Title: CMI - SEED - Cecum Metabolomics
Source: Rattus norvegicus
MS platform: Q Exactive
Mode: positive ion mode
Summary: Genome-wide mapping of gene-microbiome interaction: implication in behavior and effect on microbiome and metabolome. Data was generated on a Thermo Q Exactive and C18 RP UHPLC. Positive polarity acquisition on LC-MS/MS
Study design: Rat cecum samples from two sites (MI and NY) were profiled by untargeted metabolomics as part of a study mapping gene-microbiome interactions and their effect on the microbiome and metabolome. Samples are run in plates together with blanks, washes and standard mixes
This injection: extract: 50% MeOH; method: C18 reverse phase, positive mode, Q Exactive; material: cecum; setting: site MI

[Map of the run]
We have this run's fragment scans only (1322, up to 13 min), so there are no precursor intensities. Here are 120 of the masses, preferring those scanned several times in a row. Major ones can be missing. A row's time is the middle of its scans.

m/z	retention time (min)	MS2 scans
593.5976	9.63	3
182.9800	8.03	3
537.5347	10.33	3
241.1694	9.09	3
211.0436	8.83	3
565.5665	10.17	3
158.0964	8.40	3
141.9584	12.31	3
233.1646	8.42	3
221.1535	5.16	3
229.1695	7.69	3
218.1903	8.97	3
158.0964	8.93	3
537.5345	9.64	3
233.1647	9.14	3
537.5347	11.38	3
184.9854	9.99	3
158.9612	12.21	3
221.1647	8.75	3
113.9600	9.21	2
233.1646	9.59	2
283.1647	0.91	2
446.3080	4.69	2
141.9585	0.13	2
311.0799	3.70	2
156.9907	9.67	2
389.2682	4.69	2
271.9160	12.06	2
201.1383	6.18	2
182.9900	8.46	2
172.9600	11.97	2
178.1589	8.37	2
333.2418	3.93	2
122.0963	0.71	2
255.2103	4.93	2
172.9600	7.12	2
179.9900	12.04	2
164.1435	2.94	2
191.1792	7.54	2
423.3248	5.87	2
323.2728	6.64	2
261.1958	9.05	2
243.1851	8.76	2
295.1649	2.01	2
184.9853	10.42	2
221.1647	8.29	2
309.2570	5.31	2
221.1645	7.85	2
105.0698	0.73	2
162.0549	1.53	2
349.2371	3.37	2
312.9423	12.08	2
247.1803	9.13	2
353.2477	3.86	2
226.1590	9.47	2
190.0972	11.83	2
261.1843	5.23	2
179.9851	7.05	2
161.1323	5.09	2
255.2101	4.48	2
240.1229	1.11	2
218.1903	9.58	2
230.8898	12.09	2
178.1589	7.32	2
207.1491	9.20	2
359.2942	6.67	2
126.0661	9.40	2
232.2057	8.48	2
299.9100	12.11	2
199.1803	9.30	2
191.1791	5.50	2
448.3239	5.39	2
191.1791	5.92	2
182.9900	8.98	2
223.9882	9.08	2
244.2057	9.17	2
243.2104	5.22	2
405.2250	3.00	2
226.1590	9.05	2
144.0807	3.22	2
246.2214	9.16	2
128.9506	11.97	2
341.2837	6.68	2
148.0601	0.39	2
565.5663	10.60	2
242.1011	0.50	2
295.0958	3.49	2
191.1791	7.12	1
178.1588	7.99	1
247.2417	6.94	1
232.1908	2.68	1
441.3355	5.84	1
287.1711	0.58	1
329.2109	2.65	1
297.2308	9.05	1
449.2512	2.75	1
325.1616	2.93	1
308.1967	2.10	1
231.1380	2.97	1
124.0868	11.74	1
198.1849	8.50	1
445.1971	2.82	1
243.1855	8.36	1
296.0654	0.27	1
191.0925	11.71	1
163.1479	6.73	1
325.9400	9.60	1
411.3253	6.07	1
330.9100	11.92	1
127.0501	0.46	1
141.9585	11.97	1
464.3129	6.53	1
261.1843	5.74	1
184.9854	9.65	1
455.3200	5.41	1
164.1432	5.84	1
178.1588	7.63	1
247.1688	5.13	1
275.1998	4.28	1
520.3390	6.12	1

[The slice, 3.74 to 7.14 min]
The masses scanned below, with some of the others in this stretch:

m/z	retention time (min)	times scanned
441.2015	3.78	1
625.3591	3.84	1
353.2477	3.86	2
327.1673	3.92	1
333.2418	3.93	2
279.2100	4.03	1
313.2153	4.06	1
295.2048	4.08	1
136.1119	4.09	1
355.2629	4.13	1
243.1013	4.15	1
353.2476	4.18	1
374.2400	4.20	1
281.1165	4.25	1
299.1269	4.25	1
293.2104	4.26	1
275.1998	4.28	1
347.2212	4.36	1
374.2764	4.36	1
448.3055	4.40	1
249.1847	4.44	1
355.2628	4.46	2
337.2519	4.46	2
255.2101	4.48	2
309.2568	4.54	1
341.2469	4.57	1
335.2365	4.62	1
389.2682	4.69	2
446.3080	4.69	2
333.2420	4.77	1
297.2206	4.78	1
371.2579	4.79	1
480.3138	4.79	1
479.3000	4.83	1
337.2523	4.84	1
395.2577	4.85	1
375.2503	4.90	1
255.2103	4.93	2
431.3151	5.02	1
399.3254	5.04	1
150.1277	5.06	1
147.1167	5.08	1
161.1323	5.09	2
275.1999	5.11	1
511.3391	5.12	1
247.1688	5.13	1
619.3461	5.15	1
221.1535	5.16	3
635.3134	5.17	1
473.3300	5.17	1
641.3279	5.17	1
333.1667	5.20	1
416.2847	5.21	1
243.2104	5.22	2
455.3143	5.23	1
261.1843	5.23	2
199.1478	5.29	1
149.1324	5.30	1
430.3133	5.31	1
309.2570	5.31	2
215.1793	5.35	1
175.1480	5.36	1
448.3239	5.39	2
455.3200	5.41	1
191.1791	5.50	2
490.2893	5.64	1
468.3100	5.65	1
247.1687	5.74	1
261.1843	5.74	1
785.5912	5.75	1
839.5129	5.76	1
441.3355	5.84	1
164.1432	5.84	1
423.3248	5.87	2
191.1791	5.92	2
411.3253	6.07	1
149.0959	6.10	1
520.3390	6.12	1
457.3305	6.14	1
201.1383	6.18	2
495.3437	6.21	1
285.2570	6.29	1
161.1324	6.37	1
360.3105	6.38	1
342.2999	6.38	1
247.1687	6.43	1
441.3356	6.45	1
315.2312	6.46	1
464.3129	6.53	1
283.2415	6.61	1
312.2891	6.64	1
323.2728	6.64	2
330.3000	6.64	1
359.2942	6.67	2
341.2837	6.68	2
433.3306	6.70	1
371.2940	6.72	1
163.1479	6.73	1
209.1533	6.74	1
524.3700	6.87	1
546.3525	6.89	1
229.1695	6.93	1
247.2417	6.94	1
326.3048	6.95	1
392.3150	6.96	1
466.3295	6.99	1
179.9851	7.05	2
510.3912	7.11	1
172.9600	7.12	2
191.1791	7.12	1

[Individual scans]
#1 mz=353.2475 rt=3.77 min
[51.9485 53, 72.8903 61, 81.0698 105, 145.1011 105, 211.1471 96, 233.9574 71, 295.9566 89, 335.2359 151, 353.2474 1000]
The ion is C24H33O2+. Confidence 0.95.
Possible structures (probability): 0.11 CCC12CCC3C4CCC(=O)C=C4C4CC4C3C1C1CC1C21CCCO1 as [M+H]+ | 0.05 CC12CCC3C4CCC(=O)C=C4C4(CC4)CC3C1C1CC1C21CCCO1 as [M+H]+ | 0.04 3-Oxo-5beta-chola-7,11-dien-24-oic Acid, CC(CCC(=O)O)C1CCC2C3=CCC4CC(=O)CCC4(C)C3C=CC21C as [M+H-H2O]+ | 0.80 other
Peaks: m/z 353.2474 C24H33O2+ (precursor) | m/z 335.2359 C24H31O+ (loss of H2O) | m/z 211.1471 C16H19+ | m/z 145.1011 C11H13+ | m/z 81.0698 C6H9+

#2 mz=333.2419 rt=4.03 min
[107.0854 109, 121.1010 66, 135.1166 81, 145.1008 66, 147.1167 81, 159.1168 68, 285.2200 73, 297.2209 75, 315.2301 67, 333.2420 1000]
C21H32O3, [M+H]+: Alfaxalone or an isomer (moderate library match). CC(=O)C1CCC2C3CCC4CC(O)CCC4(C)C3C(=O)CC12C.
Peaks: m/z 333.2420 C21H33O3+ (precursor) | m/z 297.2209 C21H29O+ (loss of 2 H2O) | m/z 159.1168 C12H15+ | m/z 147.1167 C11H15+ | m/z 145.1008 C11H13+ | m/z 135.1166 C10H15+ | m/z 121.1010 C9H13+ | m/z 107.0854 C8H11+

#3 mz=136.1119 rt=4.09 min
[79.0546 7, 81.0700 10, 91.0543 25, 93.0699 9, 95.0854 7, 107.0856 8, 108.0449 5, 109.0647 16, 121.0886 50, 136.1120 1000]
The ion is C9H14N+. Confidence 1.00.
Peaks: m/z 136.1120 C9H14N+ (precursor) | m/z 121.0886 C8H11N+• | m/z 107.0856 C8H11+ (loss of CH3N) | m/z 95.0854 C7H11+ (loss of C2H3N) | m/z 93.0699 C7H9+ (loss of C2H5N) | m/z 91.0543 C7H7+ (loss of C2H7N) | m/z 81.0700 C6H9+ (loss of C3H5N) | m/z 79.0546 C6H7+ (loss of C3H7N)

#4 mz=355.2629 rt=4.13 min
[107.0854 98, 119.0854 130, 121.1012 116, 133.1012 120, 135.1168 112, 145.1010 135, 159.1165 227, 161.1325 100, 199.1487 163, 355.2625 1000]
The ion is C24H35O2+. Confidence 1.00. Class: Steroids and steroid derivatives.
Peaks: m/z 355.2625 C24H35O2+ (precursor) | m/z 199.1487 C15H19+ | m/z 161.1325 C12H17+ | m/z 159.1165 C12H15+ | m/z 145.1010 C11H13+ | m/z 135.1168 C10H15+ | m/z 133.1012 C10H13+ | m/z 121.1012 C9H13+ | m/z 119.0854 C9H11+ | m/z 107.0854 C8H11+

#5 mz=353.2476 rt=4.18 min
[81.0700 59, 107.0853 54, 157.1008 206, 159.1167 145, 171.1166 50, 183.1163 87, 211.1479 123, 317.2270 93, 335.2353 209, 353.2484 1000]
The ion is C24H33O2+. Confidence 0.96.
Peaks: m/z 353.2484 C24H33O2+ (precursor) | m/z 335.2353 C24H31O+ (loss of H2O) | m/z 317.2270 C24H29+ (loss of 2 H2O) | m/z 211.1479 C16H19+ | m/z 183.1163 C14H15+ | m/z 171.1166 C13H15+ | m/z 159.1167 C12H15+ | m/z 157.1008 C12H13+ | m/z 107.0853 C8H11+ | m/z 81.0700 C6H9+

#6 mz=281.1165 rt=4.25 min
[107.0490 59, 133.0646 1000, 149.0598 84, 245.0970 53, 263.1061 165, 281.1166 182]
The ion is C18H17O3+. Confidence 0.98. Class: Furanoid lignans.
Peaks: m/z 281.1166 C18H17O3+ (precursor) | m/z 263.1061 C18H15O2+ (loss of H2O) | m/z 149.0598 C9H9O2+ | m/z 133.0646 C9H9O+ | m/z 107.0490 C7H7O+

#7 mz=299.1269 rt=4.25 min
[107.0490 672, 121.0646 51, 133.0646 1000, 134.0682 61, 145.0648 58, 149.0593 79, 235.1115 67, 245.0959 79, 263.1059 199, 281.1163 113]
[M+H]+ of Enterolactone (C18H18O4); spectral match. O=C1OCC(Cc2cccc(O)c2)C1Cc1cccc(O)c1.
Peaks: m/z 281.1163 C18H17O3+ (loss of H2O) | m/z 263.1059 C18H15O2+ (loss of 2 H2O) | m/z 245.0959 C18H13O+ (loss of 3 H2O) | m/z 235.1115 C17H15O+ (loss of CH2O2 + H2O) | m/z 149.0593 C9H9O2+ | m/z 145.0648 C10H9O+ | m/z 133.0646 C9H9O+ | m/z 121.0646 C8H9O+ | m/z 107.0490 C7H7O+

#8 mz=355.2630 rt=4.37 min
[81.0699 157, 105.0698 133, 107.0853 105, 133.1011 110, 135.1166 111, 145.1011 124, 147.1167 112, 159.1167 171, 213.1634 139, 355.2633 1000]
The ion is C24H35O2+. Confidence 1.00. Class: Steroids and steroid derivatives.
Peaks: m/z 355.2633 C24H35O2+ (precursor) | m/z 213.1634 C16H21+ | m/z 159.1167 C12H15+ | m/z 147.1167 C11H15+ | m/z 145.1011 C11H13+ | m/z 135.1166 C10H15+ | m/z 133.1011 C10H13+ | m/z 107.0853 C8H11+ | m/z 105.0698 C8H9+ | m/z 81.0699 C6H9+

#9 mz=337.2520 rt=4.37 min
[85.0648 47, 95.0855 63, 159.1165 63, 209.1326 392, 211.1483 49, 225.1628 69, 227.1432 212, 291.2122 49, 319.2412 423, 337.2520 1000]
Tentative composition C24H33O+. Confidence 0.77.
Peaks: m/z 337.2520 C24H33O+ (precursor) | m/z 319.2412 C24H31+ (loss of H2O) | m/z 227.1432 C16H19O+ | m/z 225.1628 C17H21+ | m/z 211.1483 C16H19+ | m/z 209.1326 C16H17+ | m/z 159.1165 C12H15+ | m/z 95.0855 C7H11+ | m/z 85.0648 C5H9O+

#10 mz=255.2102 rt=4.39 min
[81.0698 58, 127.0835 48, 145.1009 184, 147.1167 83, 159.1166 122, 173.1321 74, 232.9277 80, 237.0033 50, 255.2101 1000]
The ion is C19H27+. Confidence 1.00.
Possible structures for C19H30O2 [M+H-2H2O]+ (probability): 0.13 CC12CCC3C(CCC4CC(O)CCC43C)C1=CCC2O | 0.06 CC12C=CCC1C1C(O)CC3CC(O)CCC3(C)C1CC2 | 0.81 other
Peaks: m/z 255.2101 C19H27+ (precursor) | m/z 173.1321 C13H17+ (loss of C6H10) | m/z 159.1166 C12H15+ (loss of C7H12) | m/z 147.1167 C11H15+ | m/z 145.1009 C11H13+ | m/z 81.0698 C6H9+

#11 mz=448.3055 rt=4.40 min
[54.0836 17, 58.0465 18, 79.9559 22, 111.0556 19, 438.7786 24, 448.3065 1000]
Tentative composition C26H42NO5+.

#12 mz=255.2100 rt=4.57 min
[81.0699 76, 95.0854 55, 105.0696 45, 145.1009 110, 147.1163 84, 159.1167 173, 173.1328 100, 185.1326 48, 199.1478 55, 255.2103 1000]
The ion is C19H27+. Confidence 1.00.
Possible structures for C19H30O2 [M+H-2H2O]+ (probability): 0.10 CC12C=CCC1C1C(O)CC3CC(O)CCC3(C)C1CC2 | 0.90 other
Peaks: m/z 255.2103 C19H27+ (precursor) | m/z 199.1478 C15H19+ (loss of C4H8) | m/z 185.1326 C14H17+ (loss of C5H10) | m/z 173.1328 C13H17+ (loss of C6H10) | m/z 159.1167 C12H15+ (loss of C7H12) | m/z 147.1163 C11H15+ | m/z 145.1009 C11H13+ | m/z 105.0696 C8H9+ | m/z 95.0854 C7H11+ | m/z 81.0699 C6H9+

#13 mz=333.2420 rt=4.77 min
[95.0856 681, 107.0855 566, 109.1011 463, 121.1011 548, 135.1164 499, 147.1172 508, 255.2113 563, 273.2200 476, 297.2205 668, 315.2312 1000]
Ion C21H33O3+, likely [M+H]+ of C21H32O3; structure open. Confidence 0.86.
Possible structures for C21H32O3 [M+H]+ (probability): 0.24 Alfaxalone, CC(=O)C1CCC2C3CCC4CC(O)CCC4(C)C3C(=O)CC12C | 0.06 CC(=O)C1CCC2C3CCC4CCC(O)CC4(C)C3C(=O)CC12C | 0.05 CC(=O)C1CCC2C3CCC4CCCC(O)C4(C)C3C(=O)CC12C | 0.05 CC(=O)C1CCC2C3CCC4CC(O)C(=O)CC4(C)C3CCC12C | 0.03 CC(=O)C1CCC2(C)C(CCC3C4CCC(=O)OC4(C)CCC32)C1 (in silico) | 0.57 other
Peaks: m/z 315.2312 C21H31O2+ (loss of H2O) | m/z 297.2205 C21H29O+ (loss of 2 H2O) | m/z 273.2200 C19H29O+ (loss of C2H4O2) | m/z 255.2113 C19H27+ (loss of C2H6O3) | m/z 147.1172 C11H15+ | m/z 135.1164 C10H15+ | m/z 121.1011 C9H13+ | m/z 109.1011 C8H13+ | m/z 107.0855 C8H11+ | m/z 95.0856 C7H11+

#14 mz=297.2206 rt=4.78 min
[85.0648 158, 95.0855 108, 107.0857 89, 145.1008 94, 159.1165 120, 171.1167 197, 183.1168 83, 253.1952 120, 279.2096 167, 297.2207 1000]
Comes out with scan 13, and the two masses fit one molecule, C21H32O3, as [M+H]+ there and [M+H-2H2O]+ here. So this ion is probably C21H29O+.
Peaks: m/z 297.2207 C21H29O+ (precursor) | m/z 279.2096 C21H27+ (loss of H2O) | m/z 253.1952 C19H25+ (loss of C2H4O) | m/z 183.1168 C14H15+ | m/z 171.1167 C13H15+ | m/z 159.1165 C12H15+ | m/z 145.1008 C11H13+ | m/z 107.0857 C8H11+ | m/z 95.0855 C7H11+ | m/z 85.0648 C5H9O+

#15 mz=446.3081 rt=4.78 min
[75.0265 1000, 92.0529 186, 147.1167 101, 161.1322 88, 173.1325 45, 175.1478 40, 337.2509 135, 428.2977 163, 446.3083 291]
Tentative composition C27H44NO2S+. Confidence 0.72.
Peaks: m/z 446.3083 C27H44NO2S+ (precursor) | m/z 428.2977 C27H42NOS+ (loss of H2O) | m/z 337.2509 C24H33O+ | m/z 175.1478 C13H19+ | m/z 173.1325 C13H17+ | m/z 161.1322 C12H17+ | m/z 147.1167 C11H15+ | m/z 92.0529 C3H10NS+ | m/z 75.0265 C3H7S+

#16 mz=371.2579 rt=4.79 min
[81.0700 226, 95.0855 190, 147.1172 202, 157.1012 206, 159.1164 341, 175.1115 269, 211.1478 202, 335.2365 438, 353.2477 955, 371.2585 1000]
The ion is C24H35O3+. Confidence 1.00.
Peaks: m/z 371.2585 C24H35O3+ (precursor) | m/z 353.2477 C24H33O2+ (loss of H2O) | m/z 335.2365 C24H31O+ (loss of 2 H2O) | m/z 211.1478 C16H19+ | m/z 175.1115 C12H15O+ | m/z 159.1164 C12H15+ | m/z 157.1012 C12H13+ | m/z 147.1172 C11H15+ | m/z 95.0855 C7H11+ | m/z 81.0700 C6H9+

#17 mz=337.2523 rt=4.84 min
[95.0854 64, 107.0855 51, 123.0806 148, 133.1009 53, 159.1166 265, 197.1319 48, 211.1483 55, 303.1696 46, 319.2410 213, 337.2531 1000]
Tentative composition C24H33O+. Confidence 0.87.
Peaks: m/z 337.2531 C24H33O+ (precursor) | m/z 319.2410 C24H31+ (loss of H2O) | m/z 211.1483 C16H19+ | m/z 197.1319 C15H17+ | m/z 159.1166 C12H15+ | m/z 133.1009 C10H13+ | m/z 123.0806 C8H11O+ | m/z 107.0855 C8H11+ | m/z 95.0854 C7H11+

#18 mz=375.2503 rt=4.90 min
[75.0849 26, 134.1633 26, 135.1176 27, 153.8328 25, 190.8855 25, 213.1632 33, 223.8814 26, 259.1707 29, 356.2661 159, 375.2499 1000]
Tentative composition C21H36NaO4+. This ion alone may not settle the call.

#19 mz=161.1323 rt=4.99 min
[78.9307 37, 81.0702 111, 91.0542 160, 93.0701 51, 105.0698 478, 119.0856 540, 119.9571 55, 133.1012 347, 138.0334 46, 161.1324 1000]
The ion is C12H17+. Confidence 1.00.
Peaks: m/z 161.1324 C12H17+ (precursor) | m/z 133.1012 C10H13+ (loss of C2H4) | m/z 119.0856 C9H11+ (loss of C3H6) | m/z 105.0698 C8H9+ (loss of C4H8) | m/z 93.0701 C7H9+ (loss of C5H8) | m/z 91.0542 C7H7+ (loss of C5H10) | m/z 81.0702 C6H9+ (loss of C6H8)

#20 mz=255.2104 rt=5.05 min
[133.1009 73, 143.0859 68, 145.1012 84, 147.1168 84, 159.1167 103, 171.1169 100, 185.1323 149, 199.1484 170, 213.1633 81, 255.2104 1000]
The ion is C19H27+. May be an in-source fragment. Confidence 1.00.
Peaks: m/z 255.2104 C19H27+ (precursor) | m/z 213.1633 C16H21+ (loss of C3H6) | m/z 199.1484 C15H19+ (loss of C4H8) | m/z 185.1323 C14H17+ (loss of C5H10) | m/z 171.1169 C13H15+ (loss of C6H12) | m/z 159.1167 C12H15+ (loss of C7H12) | m/z 147.1168 C11H15+ | m/z 145.1012 C11H13+ | m/z 143.0859 C11H11+ | m/z 133.1009 C10H13+

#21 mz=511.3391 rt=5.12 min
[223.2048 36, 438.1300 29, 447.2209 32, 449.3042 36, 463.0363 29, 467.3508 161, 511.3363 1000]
Ion C30H48NaO5+, likely [M+Na]+ of C30H48O5; structure open. This scan alone may not settle the call. Confidence 0.76.
Peaks: m/z 511.3363 C30H48NaO5+ (precursor) | m/z 467.3508 C29H48NaO3+ (loss of CO2) | m/z 223.2048 C15H27O+

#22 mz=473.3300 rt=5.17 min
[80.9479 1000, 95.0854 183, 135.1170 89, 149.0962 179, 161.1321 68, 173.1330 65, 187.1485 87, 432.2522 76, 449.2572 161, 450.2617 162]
By mass alone: 173.1330 C13H17+, 161.1321 C12H17+, 149.0962 C10H13O+, 135.1170 C10H15+, 95.0854 C7H11+.

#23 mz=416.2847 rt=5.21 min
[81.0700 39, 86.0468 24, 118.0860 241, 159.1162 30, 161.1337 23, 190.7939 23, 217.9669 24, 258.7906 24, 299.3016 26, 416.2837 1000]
Tentative composition C24H40NaO4+. The selected precursor is its M+1 isotope peak.

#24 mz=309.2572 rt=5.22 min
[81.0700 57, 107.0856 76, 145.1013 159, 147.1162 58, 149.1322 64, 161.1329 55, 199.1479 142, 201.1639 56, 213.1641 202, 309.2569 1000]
The ion is C23H33+. Confidence 0.96.
Peaks: m/z 309.2569 C23H33+ (precursor) | m/z 213.1641 C16H21+ (loss of C7H12) | m/z 201.1639 C15H21+ | m/z 199.1479 C15H19+ | m/z 161.1329 C12H17+ | m/z 149.1322 C11H17+ | m/z 147.1162 C11H15+ | m/z 145.1013 C11H13+ | m/z 107.0856 C8H11+ | m/z 81.0700 C6H9+

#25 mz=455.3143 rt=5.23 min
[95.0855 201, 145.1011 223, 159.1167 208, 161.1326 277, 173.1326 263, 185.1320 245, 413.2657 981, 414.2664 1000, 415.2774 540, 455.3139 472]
The ion is C29H43O4+. This scan alone may not settle the call. Confidence 0.93.
Peaks: m/z 455.3139 C29H43O4+ (precursor) | m/z 185.1320 C14H17+ | m/z 173.1326 C13H17+ | m/z 161.1326 C12H17+ | m/z 159.1167 C12H15+ | m/z 145.1011 C11H13+ | m/z 95.0855 C7H11+

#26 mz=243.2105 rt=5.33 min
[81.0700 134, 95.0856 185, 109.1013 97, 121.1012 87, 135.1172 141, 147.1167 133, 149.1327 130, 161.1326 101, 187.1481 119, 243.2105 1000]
The ion is C18H27+. Confidence 1.00.
Peaks: m/z 243.2105 C18H27+ (precursor) | m/z 187.1481 C14H19+ (loss of C4H8) | m/z 161.1326 C12H17+ (loss of C6H10) | m/z 149.1327 C11H17+ (loss of C7H10) | m/z 147.1167 C11H15+ (loss of C7H12) | m/z 135.1172 C10H15+ | m/z 121.1012 C9H13+ | m/z 109.1013 C8H13+ | m/z 95.0856 C7H11+ | m/z 81.0700 C6H9+

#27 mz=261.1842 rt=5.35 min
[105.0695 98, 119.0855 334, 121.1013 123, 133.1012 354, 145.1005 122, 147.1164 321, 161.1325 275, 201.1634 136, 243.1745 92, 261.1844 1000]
The ion is C17H25O2+. Confidence 0.99.
Peaks: m/z 261.1844 C17H25O2+ (precursor) | m/z 243.1745 C17H23O+ (loss of H2O) | m/z 201.1634 C15H21+ (loss of C2H4O2) | m/z 161.1325 C12H17+ | m/z 147.1164 C11H15+ | m/z 145.1005 C11H13+ | m/z 133.1012 C10H13+ | m/z 121.1013 C9H13+ | m/z 119.0855 C9H11+ | m/z 105.0695 C8H9+

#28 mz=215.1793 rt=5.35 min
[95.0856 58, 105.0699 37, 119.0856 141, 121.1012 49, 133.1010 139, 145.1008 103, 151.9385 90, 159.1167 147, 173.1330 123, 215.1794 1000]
The ion is C16H23+. Confidence 1.00.
Peaks: m/z 215.1794 C16H23+ (precursor) | m/z 173.1330 C13H17+ (loss of C3H6) | m/z 159.1167 C12H15+ (loss of C4H8) | m/z 145.1008 C11H13+ (loss of C5H10) | m/z 133.1010 C10H13+ (loss of C6H10) | m/z 121.1012 C9H13+ (loss of C7H10) | m/z 119.0856 C9H11+ (loss of C7H12) | m/z 105.0699 C8H9+ | m/z 95.0856 C7H11+

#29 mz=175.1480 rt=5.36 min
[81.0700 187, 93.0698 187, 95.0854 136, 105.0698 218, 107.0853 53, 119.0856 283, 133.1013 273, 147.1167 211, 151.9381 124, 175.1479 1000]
The ion is C13H19+. Confidence 1.00.
Peaks: m/z 175.1479 C13H19+ (precursor) | m/z 147.1167 C11H15+ (loss of C2H4) | m/z 133.1013 C10H13+ (loss of C3H6) | m/z 119.0856 C9H11+ (loss of C4H8) | m/z 107.0853 C8H11+ (loss of C5H8) | m/z 105.0698 C8H9+ (loss of C5H10) | m/z 95.0854 C7H11+ (loss of C6H8) | m/z 93.0698 C7H9+ (loss of C6H10) | m/z 81.0700 C6H9+ (loss of C7H10)

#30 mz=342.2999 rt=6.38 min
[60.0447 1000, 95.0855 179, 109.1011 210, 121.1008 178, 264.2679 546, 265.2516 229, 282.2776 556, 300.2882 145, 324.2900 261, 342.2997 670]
Likely the lipid Cer 20:0;O3 (C20H41NO4, [M+H-H2O]+). Confidence 0.74.
Peaks: m/z 342.2997 C20H40NO3+ (precursor) | m/z 324.2900 C20H38NO2+ (loss of H2O) | m/z 300.2882 C18H38NO2+ (loss of C2H2O) | m/z 265.2516 C18H33O+ (loss of C2H7NO2) | m/z 264.2679 C18H34N+ (loss of C2H6O3) | m/z 121.1008 C9H13+ | m/z 109.1011 C8H13+ | m/z 95.0855 C7H11+ | m/z 60.0447 C2H6NO+

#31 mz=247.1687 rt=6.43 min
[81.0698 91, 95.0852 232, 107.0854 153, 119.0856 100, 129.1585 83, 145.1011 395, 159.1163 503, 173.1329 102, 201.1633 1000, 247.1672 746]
Precursor loses CH2O2 to 201.1633. Formula candidates: C16H23O2+ 0.93. If C16H23O2+: assigned product ions: 201.1633 C15H21+, 173.1329 C13H17+, 159.1163 C12H15+, 145.1011 C11H13+, 119.0856 C9H11+, 107.0854 C8H11+, 95.0852 C7H11+, 81.0698 C6H9+.

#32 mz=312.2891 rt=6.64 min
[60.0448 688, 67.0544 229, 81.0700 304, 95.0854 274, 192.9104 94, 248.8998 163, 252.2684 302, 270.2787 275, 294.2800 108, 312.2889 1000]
The ion is C19H38NO2+. Confidence 0.99.
Peaks: m/z 312.2889 C19H38NO2+ (precursor) | m/z 294.2800 C19H36NO+ (loss of H2O) | m/z 270.2787 C17H36NO+ (loss of C2H2O) | m/z 252.2684 C17H34N+ (loss of C2H4O2) | m/z 95.0854 C7H11+ | m/z 81.0700 C6H9+ | m/z 67.0544 C5H7+ | m/z 60.0448 C2H6NO+

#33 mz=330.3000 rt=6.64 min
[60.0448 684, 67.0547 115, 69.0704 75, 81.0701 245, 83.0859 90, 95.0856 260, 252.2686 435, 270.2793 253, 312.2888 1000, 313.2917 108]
Ion C19H40NO3+, likely [M+H]+ of C19H39NO3; structure open. Confidence 0.99. Class: Sphingolipids.
Peaks: m/z 312.2888 C19H38NO2+ (loss of H2O) | m/z 270.2793 C17H36NO+ (loss of C2H4O2) | m/z 252.2686 C17H34N+ (loss of C2H6O3) | m/z 95.0856 C7H11+ | m/z 83.0859 C6H11+ | m/z 81.0701 C6H9+ | m/z 69.0704 C5H9+ | m/z 67.0547 C5H7+ | m/z 60.0448 C2H6NO+

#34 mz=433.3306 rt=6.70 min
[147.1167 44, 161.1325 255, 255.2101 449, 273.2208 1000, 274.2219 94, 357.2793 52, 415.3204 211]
The ion is C27H45O4+. Confidence 1.00.
Peaks: m/z 415.3204 C27H43O3+ (loss of H2O) | m/z 357.2793 C24H37O2+ (loss of C3H8O2) | m/z 273.2208 C19H29O+ | m/z 255.2101 C19H27+ | m/z 161.1325 C12H17+ | m/z 147.1167 C11H15+

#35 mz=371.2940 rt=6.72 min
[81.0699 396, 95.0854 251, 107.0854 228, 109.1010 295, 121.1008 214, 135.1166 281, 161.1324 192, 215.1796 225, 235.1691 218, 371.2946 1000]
The ion is C25H39O2+. Confidence 1.00.
Peaks: m/z 371.2946 C25H39O2+ (precursor) | m/z 235.1691 C15H23O2+ | m/z 215.1796 C16H23+ | m/z 161.1324 C12H17+ | m/z 135.1166 C10H15+ | m/z 121.1008 C9H13+ | m/z 109.1010 C8H13+ | m/z 107.0854 C8H11+ | m/z 95.0854 C7H11+ | m/z 81.0699 C6H9+

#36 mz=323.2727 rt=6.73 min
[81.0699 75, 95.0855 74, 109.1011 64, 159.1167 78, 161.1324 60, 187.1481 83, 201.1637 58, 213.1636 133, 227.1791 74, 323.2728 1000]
The ion is C24H35+. Confidence 0.94.
Peaks: m/z 323.2728 C24H35+ (precursor) | m/z 227.1791 C17H23+ (loss of C7H12) | m/z 213.1636 C16H21+ | m/z 201.1637 C15H21+ | m/z 187.1481 C14H19+ | m/z 161.1324 C12H17+ | m/z 159.1167 C12H15+ | m/z 109.1011 C8H13+ | m/z 95.0855 C7H11+ | m/z 81.0699 C6H9+

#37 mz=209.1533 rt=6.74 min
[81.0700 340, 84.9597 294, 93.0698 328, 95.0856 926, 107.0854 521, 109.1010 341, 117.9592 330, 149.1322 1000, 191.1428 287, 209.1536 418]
The ion is C13H21O2+. Confidence 1.00.
Peaks: m/z 209.1536 C13H21O2+ (precursor) | m/z 191.1428 C13H19O+ (loss of H2O) | m/z 149.1322 C11H17+ (loss of C2H4O2) | m/z 109.1010 C8H13+ | m/z 107.0854 C8H11+ | m/z 95.0856 C7H11+ | m/z 93.0698 C7H9+ | m/z 81.0700 C6H9+

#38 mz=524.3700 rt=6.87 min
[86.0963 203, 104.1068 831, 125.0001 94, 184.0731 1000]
Fragments are those of a lysophosphatidylcholine. Mass fits LPC 18:0, C26H54NO7P, as [M+H]+.
Peaks: m/z 184.0731 C5H15NO4P+ | m/z 125.0001 C2H6O4P+ | m/z 104.1068 C5H14NO+ | m/z 86.0963 C5H12N+

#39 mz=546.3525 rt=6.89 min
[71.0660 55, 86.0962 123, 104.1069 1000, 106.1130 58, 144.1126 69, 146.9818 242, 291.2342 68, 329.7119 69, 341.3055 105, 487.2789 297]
Appears at about the same time as scan 38, and the two masses fit one molecule, C26H54NO7P, as [M+H]+ there and [M+Na]+ here. Lipid LPC 18:0 (C26H54NO7P, [M+Na]+), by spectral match.
Peaks: m/z 487.2789 C23H45NaO7P+ (loss of C3H9N) | m/z 341.3055 C21H41O3+ | m/z 146.9818 C2H5NaO4P+ | m/z 104.1069 C5H14NO+ | m/z 86.0962 C5H12N+

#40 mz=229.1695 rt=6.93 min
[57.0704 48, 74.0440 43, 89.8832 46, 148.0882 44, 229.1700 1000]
Ion C15H21N2+, likely [M+H]+ of C15H20N2; structure open.

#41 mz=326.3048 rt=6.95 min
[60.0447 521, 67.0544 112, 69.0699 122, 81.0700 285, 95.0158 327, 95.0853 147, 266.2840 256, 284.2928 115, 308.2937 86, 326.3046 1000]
Likely the lipid Cer 20:0;O2 (C20H41NO3, [M+H-H2O]+). Confidence 0.79.
Peaks: m/z 326.3046 C20H40NO2+ (precursor) | m/z 308.2937 C20H38NO+ (loss of H2O) | m/z 266.2840 C18H36N+ (loss of C2H4O2) | m/z 95.0853 C7H11+ | m/z 81.0700 C6H9+ | m/z 69.0699 C5H9+ | m/z 67.0544 C5H7+ | m/z 60.0447 C2H6NO+

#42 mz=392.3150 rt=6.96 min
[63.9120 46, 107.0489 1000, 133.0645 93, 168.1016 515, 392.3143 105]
Ion C24H42NO3+, likely [M+H]+ of C24H41NO3; structure open. Confidence 0.99.
Possible structures for C24H41NO3 [M+H]+ (probability): 0.16 CCCCCCCCCCCCCCC(=O)NC(CO)Cc1ccc(O)cc1 (in silico) | 0.84 other
Peaks: m/z 392.3143 C24H42NO3+ (precursor) | m/z 168.1016 C9H14NO2+ | m/z 133.0645 C9H9O+ | m/z 107.0489 C7H7O+

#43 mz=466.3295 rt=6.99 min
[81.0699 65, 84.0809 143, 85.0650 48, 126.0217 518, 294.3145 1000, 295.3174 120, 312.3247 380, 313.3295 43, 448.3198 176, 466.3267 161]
Ion C23H49NO6P+, likely [M+H]+ of C23H48NO6P; structure open. Confidence 0.96. Class: Glycerophospholipids.
Possible structures for C23H48NO6P [M+H]+ (probability): 0.15 CCCCCCCCC=CCCCCCCCCNCCOP(=O)(O)OCC(O)CO (in silico) | 0.85 other
Peaks: m/z 466.3267 C23H49NO6P+ (precursor) | m/z 448.3198 C23H47NO5P+ (loss of H2O) | m/z 312.3247 C20H42NO+ | m/z 294.3145 C20H40N+ | m/z 85.0650 C5H9O+ | m/z 84.0809 C5H10N+ | m/z 81.0699 C6H9+

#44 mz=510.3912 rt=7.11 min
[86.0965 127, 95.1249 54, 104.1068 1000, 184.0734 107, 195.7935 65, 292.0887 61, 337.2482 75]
Ion C26H57NO6P+, likely [M+H]+ of C26H56NO6P; structure open. Confidence 0.96.
Peaks: m/z 184.0734 C5H15NO4P+ | m/z 104.1068 C5H14NO+ | m/z 86.0965 C5H12N+

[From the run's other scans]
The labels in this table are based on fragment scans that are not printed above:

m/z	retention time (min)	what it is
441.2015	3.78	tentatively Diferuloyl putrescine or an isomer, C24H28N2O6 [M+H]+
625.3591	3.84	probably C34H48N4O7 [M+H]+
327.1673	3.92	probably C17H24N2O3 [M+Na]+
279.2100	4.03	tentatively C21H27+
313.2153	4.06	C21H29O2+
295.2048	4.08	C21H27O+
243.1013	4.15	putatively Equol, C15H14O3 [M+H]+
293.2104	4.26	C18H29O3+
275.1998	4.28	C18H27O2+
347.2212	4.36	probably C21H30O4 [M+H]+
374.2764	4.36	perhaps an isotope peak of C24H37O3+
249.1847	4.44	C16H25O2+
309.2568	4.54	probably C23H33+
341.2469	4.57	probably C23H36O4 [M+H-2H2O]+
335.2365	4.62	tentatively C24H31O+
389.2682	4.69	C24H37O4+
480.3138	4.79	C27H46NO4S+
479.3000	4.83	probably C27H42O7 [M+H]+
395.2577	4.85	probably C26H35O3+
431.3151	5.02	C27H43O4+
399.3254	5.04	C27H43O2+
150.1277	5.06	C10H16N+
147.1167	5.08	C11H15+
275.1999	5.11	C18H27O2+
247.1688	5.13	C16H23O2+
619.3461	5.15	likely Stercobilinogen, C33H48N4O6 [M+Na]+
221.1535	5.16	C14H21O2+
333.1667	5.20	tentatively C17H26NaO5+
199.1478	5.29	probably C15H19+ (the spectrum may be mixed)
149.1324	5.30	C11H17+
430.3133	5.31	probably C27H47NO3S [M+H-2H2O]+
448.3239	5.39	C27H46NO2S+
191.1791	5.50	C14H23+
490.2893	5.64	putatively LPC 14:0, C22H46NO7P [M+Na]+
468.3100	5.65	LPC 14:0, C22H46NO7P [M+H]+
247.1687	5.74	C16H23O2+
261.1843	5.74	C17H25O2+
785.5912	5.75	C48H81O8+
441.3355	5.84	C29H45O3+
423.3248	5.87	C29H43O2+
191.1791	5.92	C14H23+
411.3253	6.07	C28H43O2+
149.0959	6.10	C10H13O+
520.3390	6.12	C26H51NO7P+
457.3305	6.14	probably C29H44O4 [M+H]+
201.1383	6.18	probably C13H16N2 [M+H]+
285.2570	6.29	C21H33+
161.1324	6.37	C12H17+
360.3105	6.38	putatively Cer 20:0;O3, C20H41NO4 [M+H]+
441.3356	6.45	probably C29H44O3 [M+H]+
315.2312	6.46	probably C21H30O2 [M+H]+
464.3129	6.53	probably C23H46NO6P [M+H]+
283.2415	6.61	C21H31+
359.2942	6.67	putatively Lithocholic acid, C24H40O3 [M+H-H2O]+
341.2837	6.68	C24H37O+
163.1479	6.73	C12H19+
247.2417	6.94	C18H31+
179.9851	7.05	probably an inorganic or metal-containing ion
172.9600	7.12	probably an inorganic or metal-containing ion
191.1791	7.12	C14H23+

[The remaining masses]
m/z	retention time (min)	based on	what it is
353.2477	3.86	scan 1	C24H33O2+
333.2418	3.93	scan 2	tentatively Alfaxalone or an isomer, C21H32O3 [M+H]+
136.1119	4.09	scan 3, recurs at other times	C9H14N+ (perhaps background, or a peak's tail)
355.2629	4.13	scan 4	C24H35O2+
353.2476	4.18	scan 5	C24H33O2+
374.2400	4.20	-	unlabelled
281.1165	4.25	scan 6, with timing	probably [M+H-H2O]+ of the molecule that gives 299.1269 (putatively Enterolactone)
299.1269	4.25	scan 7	putatively Enterolactone, C18H18O4 [M+H]+
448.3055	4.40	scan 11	tentatively C26H42NO5+
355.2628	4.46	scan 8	C24H35O2+
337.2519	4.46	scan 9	tentatively C24H33O+
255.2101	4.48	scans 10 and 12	C19H27+
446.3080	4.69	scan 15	tentatively C27H44NO2S+
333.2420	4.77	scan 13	probably C21H32O3 [M+H]+
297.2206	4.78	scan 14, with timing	probably [M+H-2H2O]+ of the molecule that gives 333.2420 (C21H32O3)
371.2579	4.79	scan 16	C24H35O3+
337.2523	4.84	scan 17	tentatively C24H33O+
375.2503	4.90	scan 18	tentatively C21H36NaO4+
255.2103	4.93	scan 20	C19H27+
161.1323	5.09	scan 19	C12H17+
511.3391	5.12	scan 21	probably C30H48O5 [M+Na]+
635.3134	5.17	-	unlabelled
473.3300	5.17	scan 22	unlabelled
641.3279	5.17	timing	probably [M+2Na-H]+ of the molecule that gives 619.3461 (likely Stercobilinogen)
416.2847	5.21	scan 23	perhaps an isotope peak of C24H40NaO4+
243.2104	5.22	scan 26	C18H27+
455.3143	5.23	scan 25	probably C29H43O4+
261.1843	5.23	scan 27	C17H25O2+
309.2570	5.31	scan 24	C23H33+
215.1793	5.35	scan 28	C16H23+
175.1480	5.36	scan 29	C13H19+
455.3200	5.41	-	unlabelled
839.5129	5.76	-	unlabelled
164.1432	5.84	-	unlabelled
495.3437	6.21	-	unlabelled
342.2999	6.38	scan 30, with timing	probably [M+H-H2O]+ of the molecule that gives 360.3105 (putatively Cer 20:0;O3)
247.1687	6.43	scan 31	unlabelled
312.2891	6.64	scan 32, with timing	probably [M+H-H2O]+ of the molecule that gives 330.3000 (C19H39NO3)
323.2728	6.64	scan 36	C24H35+
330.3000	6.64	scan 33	probably C19H39NO3 [M+H]+
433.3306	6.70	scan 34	C27H45O4+
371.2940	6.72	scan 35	C25H39O2+
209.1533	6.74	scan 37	C13H21O2+
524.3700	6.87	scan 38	LPC 18:0, C26H54NO7P [M+H]+
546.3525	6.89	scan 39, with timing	probably [M+Na]+ of the molecule that gives 524.3700 (LPC 18:0)
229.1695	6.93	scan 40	probably C15H20N2 [M+H]+
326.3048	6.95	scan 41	likely Cer 20:0;O2, C20H41NO3 [M+H-H2O]+
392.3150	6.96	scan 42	probably C24H41NO3 [M+H]+
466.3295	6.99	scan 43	probably C23H48NO6P [M+H]+
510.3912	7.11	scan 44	probably C26H56NO6P [M+H]+

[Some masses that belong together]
- At 4.25 min, 2 masses probably come from one molecule, putatively Enterolactone (C18H18O4): 299.1269 [M+H]+ and 281.1165 [M+H-H2O]+.
- At 4.77 min, 2 masses probably come from one molecule, C21H32O3: 333.2420 [M+H]+ and 297.2206 [M+H-2H2O]+.
- At 5.15 min, 2 masses probably come from one molecule, likely Stercobilinogen (C33H48N4O6): 619.3461 [M+Na]+ and 641.3279 [M+2Na-H]+.
- At 6.38 min, 2 masses probably come from one molecule, putatively Cer 20:0;O3 (C20H41NO4): 360.3105 [M+H]+ and 342.2999 [M+H-H2O]+.
- At 6.64 min, 2 masses probably come from one molecule, C19H39NO3: 330.3000 [M+H]+ and 312.2891 [M+H-H2O]+.
- At 6.87 min, 2 masses probably come from one molecule, LPC 18:0 (C26H54NO7P): 524.3700 [M+H]+ and 546.3525 [M+Na]+.